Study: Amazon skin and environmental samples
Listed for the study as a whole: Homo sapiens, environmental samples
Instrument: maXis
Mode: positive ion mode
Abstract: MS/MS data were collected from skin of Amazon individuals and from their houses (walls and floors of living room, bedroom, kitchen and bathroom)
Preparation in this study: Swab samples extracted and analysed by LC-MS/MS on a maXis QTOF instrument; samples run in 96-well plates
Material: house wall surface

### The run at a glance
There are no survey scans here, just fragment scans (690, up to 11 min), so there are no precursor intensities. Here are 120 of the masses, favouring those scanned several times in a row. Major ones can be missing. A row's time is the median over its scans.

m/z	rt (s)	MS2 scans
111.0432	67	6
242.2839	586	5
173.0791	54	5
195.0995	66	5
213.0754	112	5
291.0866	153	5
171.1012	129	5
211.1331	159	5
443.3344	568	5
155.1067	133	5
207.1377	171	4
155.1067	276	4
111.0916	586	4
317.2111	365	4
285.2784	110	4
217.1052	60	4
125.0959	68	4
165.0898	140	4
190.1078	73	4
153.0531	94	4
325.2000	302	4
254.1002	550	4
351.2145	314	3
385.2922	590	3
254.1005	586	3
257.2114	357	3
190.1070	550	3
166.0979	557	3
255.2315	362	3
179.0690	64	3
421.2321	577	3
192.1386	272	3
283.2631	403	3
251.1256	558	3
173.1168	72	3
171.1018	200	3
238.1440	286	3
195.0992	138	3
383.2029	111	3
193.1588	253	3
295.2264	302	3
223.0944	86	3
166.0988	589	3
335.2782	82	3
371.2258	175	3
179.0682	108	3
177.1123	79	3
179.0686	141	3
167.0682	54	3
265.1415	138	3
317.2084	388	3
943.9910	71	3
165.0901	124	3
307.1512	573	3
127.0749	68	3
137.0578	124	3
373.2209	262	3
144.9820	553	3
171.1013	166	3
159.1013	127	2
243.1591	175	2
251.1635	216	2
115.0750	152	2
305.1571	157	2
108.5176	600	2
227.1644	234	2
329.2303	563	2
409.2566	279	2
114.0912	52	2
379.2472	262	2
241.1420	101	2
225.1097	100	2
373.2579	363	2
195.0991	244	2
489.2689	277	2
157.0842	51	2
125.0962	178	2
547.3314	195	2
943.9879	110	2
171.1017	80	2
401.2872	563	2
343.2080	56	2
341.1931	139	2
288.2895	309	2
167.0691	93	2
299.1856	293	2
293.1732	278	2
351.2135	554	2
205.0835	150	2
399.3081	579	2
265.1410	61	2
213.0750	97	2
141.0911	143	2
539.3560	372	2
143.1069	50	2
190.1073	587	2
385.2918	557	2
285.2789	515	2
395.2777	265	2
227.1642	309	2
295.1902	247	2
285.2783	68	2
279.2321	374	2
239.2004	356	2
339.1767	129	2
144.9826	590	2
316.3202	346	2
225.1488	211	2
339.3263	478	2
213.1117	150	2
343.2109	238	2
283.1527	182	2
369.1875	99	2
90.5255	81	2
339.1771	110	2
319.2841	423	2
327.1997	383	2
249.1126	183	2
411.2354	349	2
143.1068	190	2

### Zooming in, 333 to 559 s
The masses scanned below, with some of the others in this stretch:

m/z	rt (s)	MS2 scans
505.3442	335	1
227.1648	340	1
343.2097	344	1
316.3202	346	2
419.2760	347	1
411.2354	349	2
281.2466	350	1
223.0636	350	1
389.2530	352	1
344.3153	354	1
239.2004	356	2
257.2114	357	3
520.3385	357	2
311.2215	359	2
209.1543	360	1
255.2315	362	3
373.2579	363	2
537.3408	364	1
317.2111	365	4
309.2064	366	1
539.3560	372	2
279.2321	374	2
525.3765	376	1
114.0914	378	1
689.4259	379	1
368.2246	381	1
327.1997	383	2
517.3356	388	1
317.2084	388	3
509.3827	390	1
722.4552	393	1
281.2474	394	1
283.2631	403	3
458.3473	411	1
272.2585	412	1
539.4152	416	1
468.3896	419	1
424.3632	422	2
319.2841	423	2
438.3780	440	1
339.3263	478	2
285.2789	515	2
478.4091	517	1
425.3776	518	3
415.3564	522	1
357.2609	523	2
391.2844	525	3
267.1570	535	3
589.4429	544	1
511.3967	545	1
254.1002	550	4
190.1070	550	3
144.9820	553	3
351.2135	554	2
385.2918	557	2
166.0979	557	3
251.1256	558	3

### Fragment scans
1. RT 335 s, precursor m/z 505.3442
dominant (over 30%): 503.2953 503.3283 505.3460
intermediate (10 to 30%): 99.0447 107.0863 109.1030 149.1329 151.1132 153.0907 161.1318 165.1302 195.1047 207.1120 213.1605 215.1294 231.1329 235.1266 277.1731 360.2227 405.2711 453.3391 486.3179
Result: Fragments with one fitting formula: 161.1318 C12H17+, 149.1329 C11H17+, 107.0863 C8H11+, 99.0447 C5H7O2+. No confident formula. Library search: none.

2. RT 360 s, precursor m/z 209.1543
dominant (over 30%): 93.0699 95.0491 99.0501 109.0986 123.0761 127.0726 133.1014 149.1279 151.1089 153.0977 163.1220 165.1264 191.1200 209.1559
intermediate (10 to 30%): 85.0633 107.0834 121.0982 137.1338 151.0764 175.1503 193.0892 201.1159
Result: Fragments with one fitting formula: 133.1014 C10H13+, 93.0699 C7H9+. No confident formula. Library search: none.

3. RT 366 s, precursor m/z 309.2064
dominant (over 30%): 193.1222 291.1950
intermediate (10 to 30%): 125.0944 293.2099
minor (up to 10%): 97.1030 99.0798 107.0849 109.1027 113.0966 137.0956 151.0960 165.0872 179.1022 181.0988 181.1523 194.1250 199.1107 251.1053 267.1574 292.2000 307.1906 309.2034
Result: Ion formula C18H29O4+; adduct and structure open. (p = 1.00).
Annotated peaks:
  99.0798 C6H11O+
  107.0849 C8H11+
  113.0966 C7H13O+
  137.0956 C9H13O+
  151.0960 C6H15O4+
  193.1222 C12H17O2+
  267.1574 C15H23O4+ (loss of C3H6)
  291.1950 C18H27O3+ (loss of H2O)
  309.2034 C18H29O4+ precursor

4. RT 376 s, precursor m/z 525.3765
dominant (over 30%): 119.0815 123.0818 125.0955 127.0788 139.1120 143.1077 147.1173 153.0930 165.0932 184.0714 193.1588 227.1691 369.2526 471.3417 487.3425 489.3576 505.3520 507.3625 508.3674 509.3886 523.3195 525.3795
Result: Precursor loses 3 H2O to 471.3417. Fragments with one fitting formula: 147.1173 C11H15+, 143.1077 C8H15O2+, 139.1120 C9H15O+. No confident formula. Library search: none.

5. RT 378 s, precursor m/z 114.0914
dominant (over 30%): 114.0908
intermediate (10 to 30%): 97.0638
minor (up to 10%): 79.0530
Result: Ion formula C6H12NO+; adduct and structure open. (p = 1.00).
Annotated peaks:
  97.0638 C6H9O+ (loss of NH3)
  114.0908 C6H12NO+ precursor

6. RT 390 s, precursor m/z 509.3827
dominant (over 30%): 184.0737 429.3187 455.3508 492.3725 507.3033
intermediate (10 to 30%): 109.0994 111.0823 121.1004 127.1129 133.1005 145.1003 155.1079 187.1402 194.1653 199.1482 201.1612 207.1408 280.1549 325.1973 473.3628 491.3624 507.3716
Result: Precursor loses 2 H2O to 473.3628, 3 H2O to 455.3508. Fragments with one fitting formula: 133.1005 C10H13+. No confident formula. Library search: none.

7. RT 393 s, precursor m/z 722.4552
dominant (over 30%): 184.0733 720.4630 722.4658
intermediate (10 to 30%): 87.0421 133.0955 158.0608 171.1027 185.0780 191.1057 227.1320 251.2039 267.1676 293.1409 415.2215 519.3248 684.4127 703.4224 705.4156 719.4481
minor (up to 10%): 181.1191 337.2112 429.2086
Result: No confident formula. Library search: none.

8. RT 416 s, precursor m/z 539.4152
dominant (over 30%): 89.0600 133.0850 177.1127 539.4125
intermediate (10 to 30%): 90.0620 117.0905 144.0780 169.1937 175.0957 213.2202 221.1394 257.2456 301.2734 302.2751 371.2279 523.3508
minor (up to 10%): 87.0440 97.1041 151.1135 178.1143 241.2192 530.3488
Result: Likely formula C28H58O9 ([M+H]+, ion C28H59O9+). (p = 0.91). Class: Organooxygen compounds.
Structure candidates for C28H58O9 [M+H]+, most likely first:
  0.50 Octaethylene glycol monododecyl ether, CCCCCCCCCCCCOCCOCCOCCOCCOCCOCCOCCOCCO
  0.50 other
Annotated peaks:
  87.0440 C4H7O2+
  89.0600 C4H9O2+
  117.0905 C6H13O2+
  133.0850 C6H13O3+
  175.0957 C8H15O4+
  177.1127 C8H17O4+
  213.2202 C14H29O+
  221.1394 C10H21O5+
  301.2734 C18H37O3+
  371.2279 C16H35O9+
  539.4125 C28H59O9+ precursor

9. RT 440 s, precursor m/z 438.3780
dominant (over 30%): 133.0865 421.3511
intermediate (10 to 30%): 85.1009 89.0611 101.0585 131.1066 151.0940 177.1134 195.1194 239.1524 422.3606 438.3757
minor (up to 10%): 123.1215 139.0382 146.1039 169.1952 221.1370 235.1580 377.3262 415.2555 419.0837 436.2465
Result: Likely formula C23H48O6 ([M+NH4]+, ion C23H52NO6+). (p = 0.90). Class: Organooxygen compounds.
Structure candidates for C23H48O6 [M+NH4]+, most likely first:
  0.37 2-[2-[2-[2-(2-tridecoxyethoxy)ethoxy]ethoxy]ethoxy]ethanol, CCCCCCCCCCCCCOCCOCCOCCOCCOCCO
  0.03 CCCCCCCCCCC(C)COCCOCCOCCOCCOCCO (in silico)
  0.60 other
Annotated peaks:
  85.1009 C6H13+
  131.1066 C7H15O2+
  169.1952 C12H25+
  377.3262 C21H45O5+ (loss of C2H7NO)
  421.3511 C23H49O6+ (loss of NH3)
  438.3757 C23H52NO6+ precursor

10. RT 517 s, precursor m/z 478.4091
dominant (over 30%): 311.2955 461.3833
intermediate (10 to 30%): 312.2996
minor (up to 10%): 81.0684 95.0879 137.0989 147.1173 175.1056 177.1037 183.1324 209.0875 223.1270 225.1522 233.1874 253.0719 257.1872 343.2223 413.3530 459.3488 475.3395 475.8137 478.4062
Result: Ion formula probably C26H56NO6+. Much of the strong signal is not assigned to this ion.

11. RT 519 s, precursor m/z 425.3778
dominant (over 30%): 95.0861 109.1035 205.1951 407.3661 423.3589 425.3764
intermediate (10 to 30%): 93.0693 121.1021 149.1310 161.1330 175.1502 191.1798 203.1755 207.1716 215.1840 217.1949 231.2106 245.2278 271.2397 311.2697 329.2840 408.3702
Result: Ion formula C30H49O+; adduct and structure open.

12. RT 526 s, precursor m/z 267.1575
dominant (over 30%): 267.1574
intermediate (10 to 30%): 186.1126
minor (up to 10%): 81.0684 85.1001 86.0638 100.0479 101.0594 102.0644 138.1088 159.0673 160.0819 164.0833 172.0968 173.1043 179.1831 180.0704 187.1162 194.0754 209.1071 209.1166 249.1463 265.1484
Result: Ion formula probably C15H23O4+. This spectrum alone may not be enough to confirm it.

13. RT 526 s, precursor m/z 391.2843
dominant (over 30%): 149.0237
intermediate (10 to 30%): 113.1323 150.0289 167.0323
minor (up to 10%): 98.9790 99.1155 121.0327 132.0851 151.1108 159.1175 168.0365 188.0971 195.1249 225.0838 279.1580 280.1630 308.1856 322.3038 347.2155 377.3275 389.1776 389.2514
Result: Likely formula C24H38O4 ([M+H]+, ion C24H39O4+). (p = 0.92). Class: Benzene and substituted derivatives.
Annotated peaks:
  113.1323 C8H17+
  149.0237 C8H5O3+
  279.1580 C16H23O4+

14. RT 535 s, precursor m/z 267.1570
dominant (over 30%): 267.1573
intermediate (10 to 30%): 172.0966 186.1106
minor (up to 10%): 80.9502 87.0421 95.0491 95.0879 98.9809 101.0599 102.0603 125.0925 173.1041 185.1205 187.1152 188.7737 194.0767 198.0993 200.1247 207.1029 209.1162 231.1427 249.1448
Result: Ion formula probably C13H24NaO4+. This spectrum alone may not be enough to confirm it.

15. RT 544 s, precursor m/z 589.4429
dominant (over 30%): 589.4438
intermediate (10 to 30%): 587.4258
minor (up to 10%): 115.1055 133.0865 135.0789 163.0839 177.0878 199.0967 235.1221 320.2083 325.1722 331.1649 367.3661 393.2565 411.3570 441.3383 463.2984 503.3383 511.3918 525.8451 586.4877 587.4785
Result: Fragments with one fitting formula: 133.0865 C6H13O3+. Commonly read as 133.0865 (polyethylene glycol unit), though other structures fit. No confident formula. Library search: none.

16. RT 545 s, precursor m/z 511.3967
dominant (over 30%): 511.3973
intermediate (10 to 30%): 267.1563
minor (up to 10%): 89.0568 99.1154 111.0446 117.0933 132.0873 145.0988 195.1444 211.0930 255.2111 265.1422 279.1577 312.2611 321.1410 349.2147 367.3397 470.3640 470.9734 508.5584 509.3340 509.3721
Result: Fragments with one fitting formula: 111.0446 C6H7O2+. No confident formula. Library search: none.

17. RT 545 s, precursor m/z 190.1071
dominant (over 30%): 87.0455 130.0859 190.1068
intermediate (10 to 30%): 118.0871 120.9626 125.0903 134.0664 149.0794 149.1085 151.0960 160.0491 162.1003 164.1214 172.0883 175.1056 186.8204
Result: Ion formula probably C8H16NO4+.

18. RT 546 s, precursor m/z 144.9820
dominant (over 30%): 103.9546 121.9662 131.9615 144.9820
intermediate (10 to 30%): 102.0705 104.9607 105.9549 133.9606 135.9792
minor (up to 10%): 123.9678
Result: Reads as iron adduct ion (FeC3H7NO2+). (p = 0.95)

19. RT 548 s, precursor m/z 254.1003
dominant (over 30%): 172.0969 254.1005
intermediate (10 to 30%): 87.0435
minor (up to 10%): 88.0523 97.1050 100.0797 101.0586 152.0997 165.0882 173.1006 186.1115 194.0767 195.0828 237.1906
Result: [M+Na]+ of C10H17NO5; best candidate, uncertain: 2-[acetyl(2-acetyloxyethyl)amino]ethyl acetate, CC(=O)OCCN(CCOC(C)=O)C(C)=O. (p = 0.60).
Structure candidates for C10H17NO5 [M+Na]+, most likely first:
  0.60 2-[acetyl(2-acetyloxyethyl)amino]ethyl acetate, CC(=O)OCCN(CCOC(C)=O)C(C)=O
  0.40 other
Annotated peaks:
  87.0435 C4H7O2+
  165.0882 C8H14NaO2+ (loss of C2H3NO3)
  172.0969 C8H14NO3+ (loss of C2H3NaO2)
  186.1115 C9H16NO3+ (loss of CHNaO2)
  254.1005 C10H17NNaO5+ precursor

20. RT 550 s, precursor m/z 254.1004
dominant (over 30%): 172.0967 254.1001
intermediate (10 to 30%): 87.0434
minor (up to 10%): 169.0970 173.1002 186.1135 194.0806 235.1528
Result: [M+Na]+ of C10H17NO5; best candidate, uncertain: 2-[acetyl(2-acetyloxyethyl)amino]ethyl acetate, CC(=O)OCCN(CCOC(C)=O)C(C)=O. (p = 0.61).
Structure candidates for C10H17NO5 [M+Na]+, most likely first:
  0.61 2-[acetyl(2-acetyloxyethyl)amino]ethyl acetate, CC(=O)OCCN(CCOC(C)=O)C(C)=O
  0.39 other
Annotated peaks:
  87.0434 C4H7O2+
  172.0967 C8H14NO3+ (loss of C2H3NaO2)
  186.1135 C9H16NO3+ (loss of CHNaO2)
  194.0806 C10H12NO3+
  254.1001 C10H17NNaO5+ precursor

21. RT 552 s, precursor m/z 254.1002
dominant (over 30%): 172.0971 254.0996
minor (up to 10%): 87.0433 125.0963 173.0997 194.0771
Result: Ion formula probably C10H17NNaO5+. A better scan would help confirm this. (p = 0.72).
Structure candidates for C10H17NO5 [M+Na]+, most likely first:
  0.25 2-[acetyl(2-acetyloxyethyl)amino]ethyl acetate, CC(=O)OCCN(CCOC(C)=O)C(C)=O
  0.05 CC(=O)OC1CN2CCC(O)C2C(O)C1O
  0.03 (2-acetamido-3-acetyloxy-2-methylpropyl) acetate, CC(=O)NC(C)(COC(C)=O)COC(C)=O
  0.67 other
Annotated peaks:
  87.0433 C4H7O2+
  172.0971 C8H14NO3+ (loss of C2H3NaO2)
  254.0996 C10H17NNaO5+ precursor

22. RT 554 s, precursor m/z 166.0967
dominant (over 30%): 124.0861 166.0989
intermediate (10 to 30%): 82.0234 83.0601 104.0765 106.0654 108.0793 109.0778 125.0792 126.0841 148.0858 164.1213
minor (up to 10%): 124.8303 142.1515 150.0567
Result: Ion formula probably C8H12N3O+. A better scan would help confirm this.

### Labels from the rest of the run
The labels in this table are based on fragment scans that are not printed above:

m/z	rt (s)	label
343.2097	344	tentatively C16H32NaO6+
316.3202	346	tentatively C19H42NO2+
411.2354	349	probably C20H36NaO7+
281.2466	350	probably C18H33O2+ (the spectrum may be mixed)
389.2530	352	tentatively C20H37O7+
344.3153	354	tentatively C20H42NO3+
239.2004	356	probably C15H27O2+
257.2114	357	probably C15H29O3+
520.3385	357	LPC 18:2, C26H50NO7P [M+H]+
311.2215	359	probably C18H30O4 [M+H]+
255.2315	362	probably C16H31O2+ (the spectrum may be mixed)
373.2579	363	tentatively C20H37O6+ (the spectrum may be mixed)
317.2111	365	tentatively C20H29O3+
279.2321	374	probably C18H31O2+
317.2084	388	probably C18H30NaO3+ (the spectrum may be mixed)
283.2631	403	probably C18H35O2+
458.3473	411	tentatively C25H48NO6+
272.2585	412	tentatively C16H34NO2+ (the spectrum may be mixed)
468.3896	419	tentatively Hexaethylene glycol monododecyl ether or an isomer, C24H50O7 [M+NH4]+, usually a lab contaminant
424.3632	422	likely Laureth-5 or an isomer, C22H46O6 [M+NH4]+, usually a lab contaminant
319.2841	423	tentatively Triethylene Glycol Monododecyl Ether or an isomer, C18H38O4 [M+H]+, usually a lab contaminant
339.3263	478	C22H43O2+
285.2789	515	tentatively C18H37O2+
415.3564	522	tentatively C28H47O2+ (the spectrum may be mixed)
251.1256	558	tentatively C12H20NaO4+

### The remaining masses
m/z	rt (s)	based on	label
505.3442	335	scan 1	unassigned
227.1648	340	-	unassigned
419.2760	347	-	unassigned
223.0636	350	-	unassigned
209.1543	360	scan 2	unassigned
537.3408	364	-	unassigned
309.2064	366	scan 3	C18H29O4+
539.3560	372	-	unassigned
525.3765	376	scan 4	unassigned
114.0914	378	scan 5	C6H12NO+
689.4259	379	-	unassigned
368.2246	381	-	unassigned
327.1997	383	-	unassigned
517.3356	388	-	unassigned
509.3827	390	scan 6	unassigned
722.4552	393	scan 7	unassigned
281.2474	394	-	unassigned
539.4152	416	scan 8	probably C28H58O9 [M+H]+
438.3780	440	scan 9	probably C23H48O6 [M+NH4]+
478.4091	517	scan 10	tentatively C26H56NO6+ (the spectrum may be mixed)
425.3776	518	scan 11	probably C30H49O+
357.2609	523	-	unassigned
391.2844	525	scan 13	probably C24H38O4 [M+H]+
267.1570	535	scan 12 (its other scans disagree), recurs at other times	tentatively C15H23O4+ (perhaps background, or a peak's tail)
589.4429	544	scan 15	unassigned
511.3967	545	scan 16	unassigned
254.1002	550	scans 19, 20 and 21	tentatively 2-[acetyl(2-acetyloxyethyl)amino]ethyl acetate, C10H17NO5 [M+Na]+, usually a lab contaminant
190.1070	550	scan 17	tentatively C8H16NO4+
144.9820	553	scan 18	probably an iron adduct ion
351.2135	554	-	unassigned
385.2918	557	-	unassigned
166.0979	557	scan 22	tentatively C8H12N3O+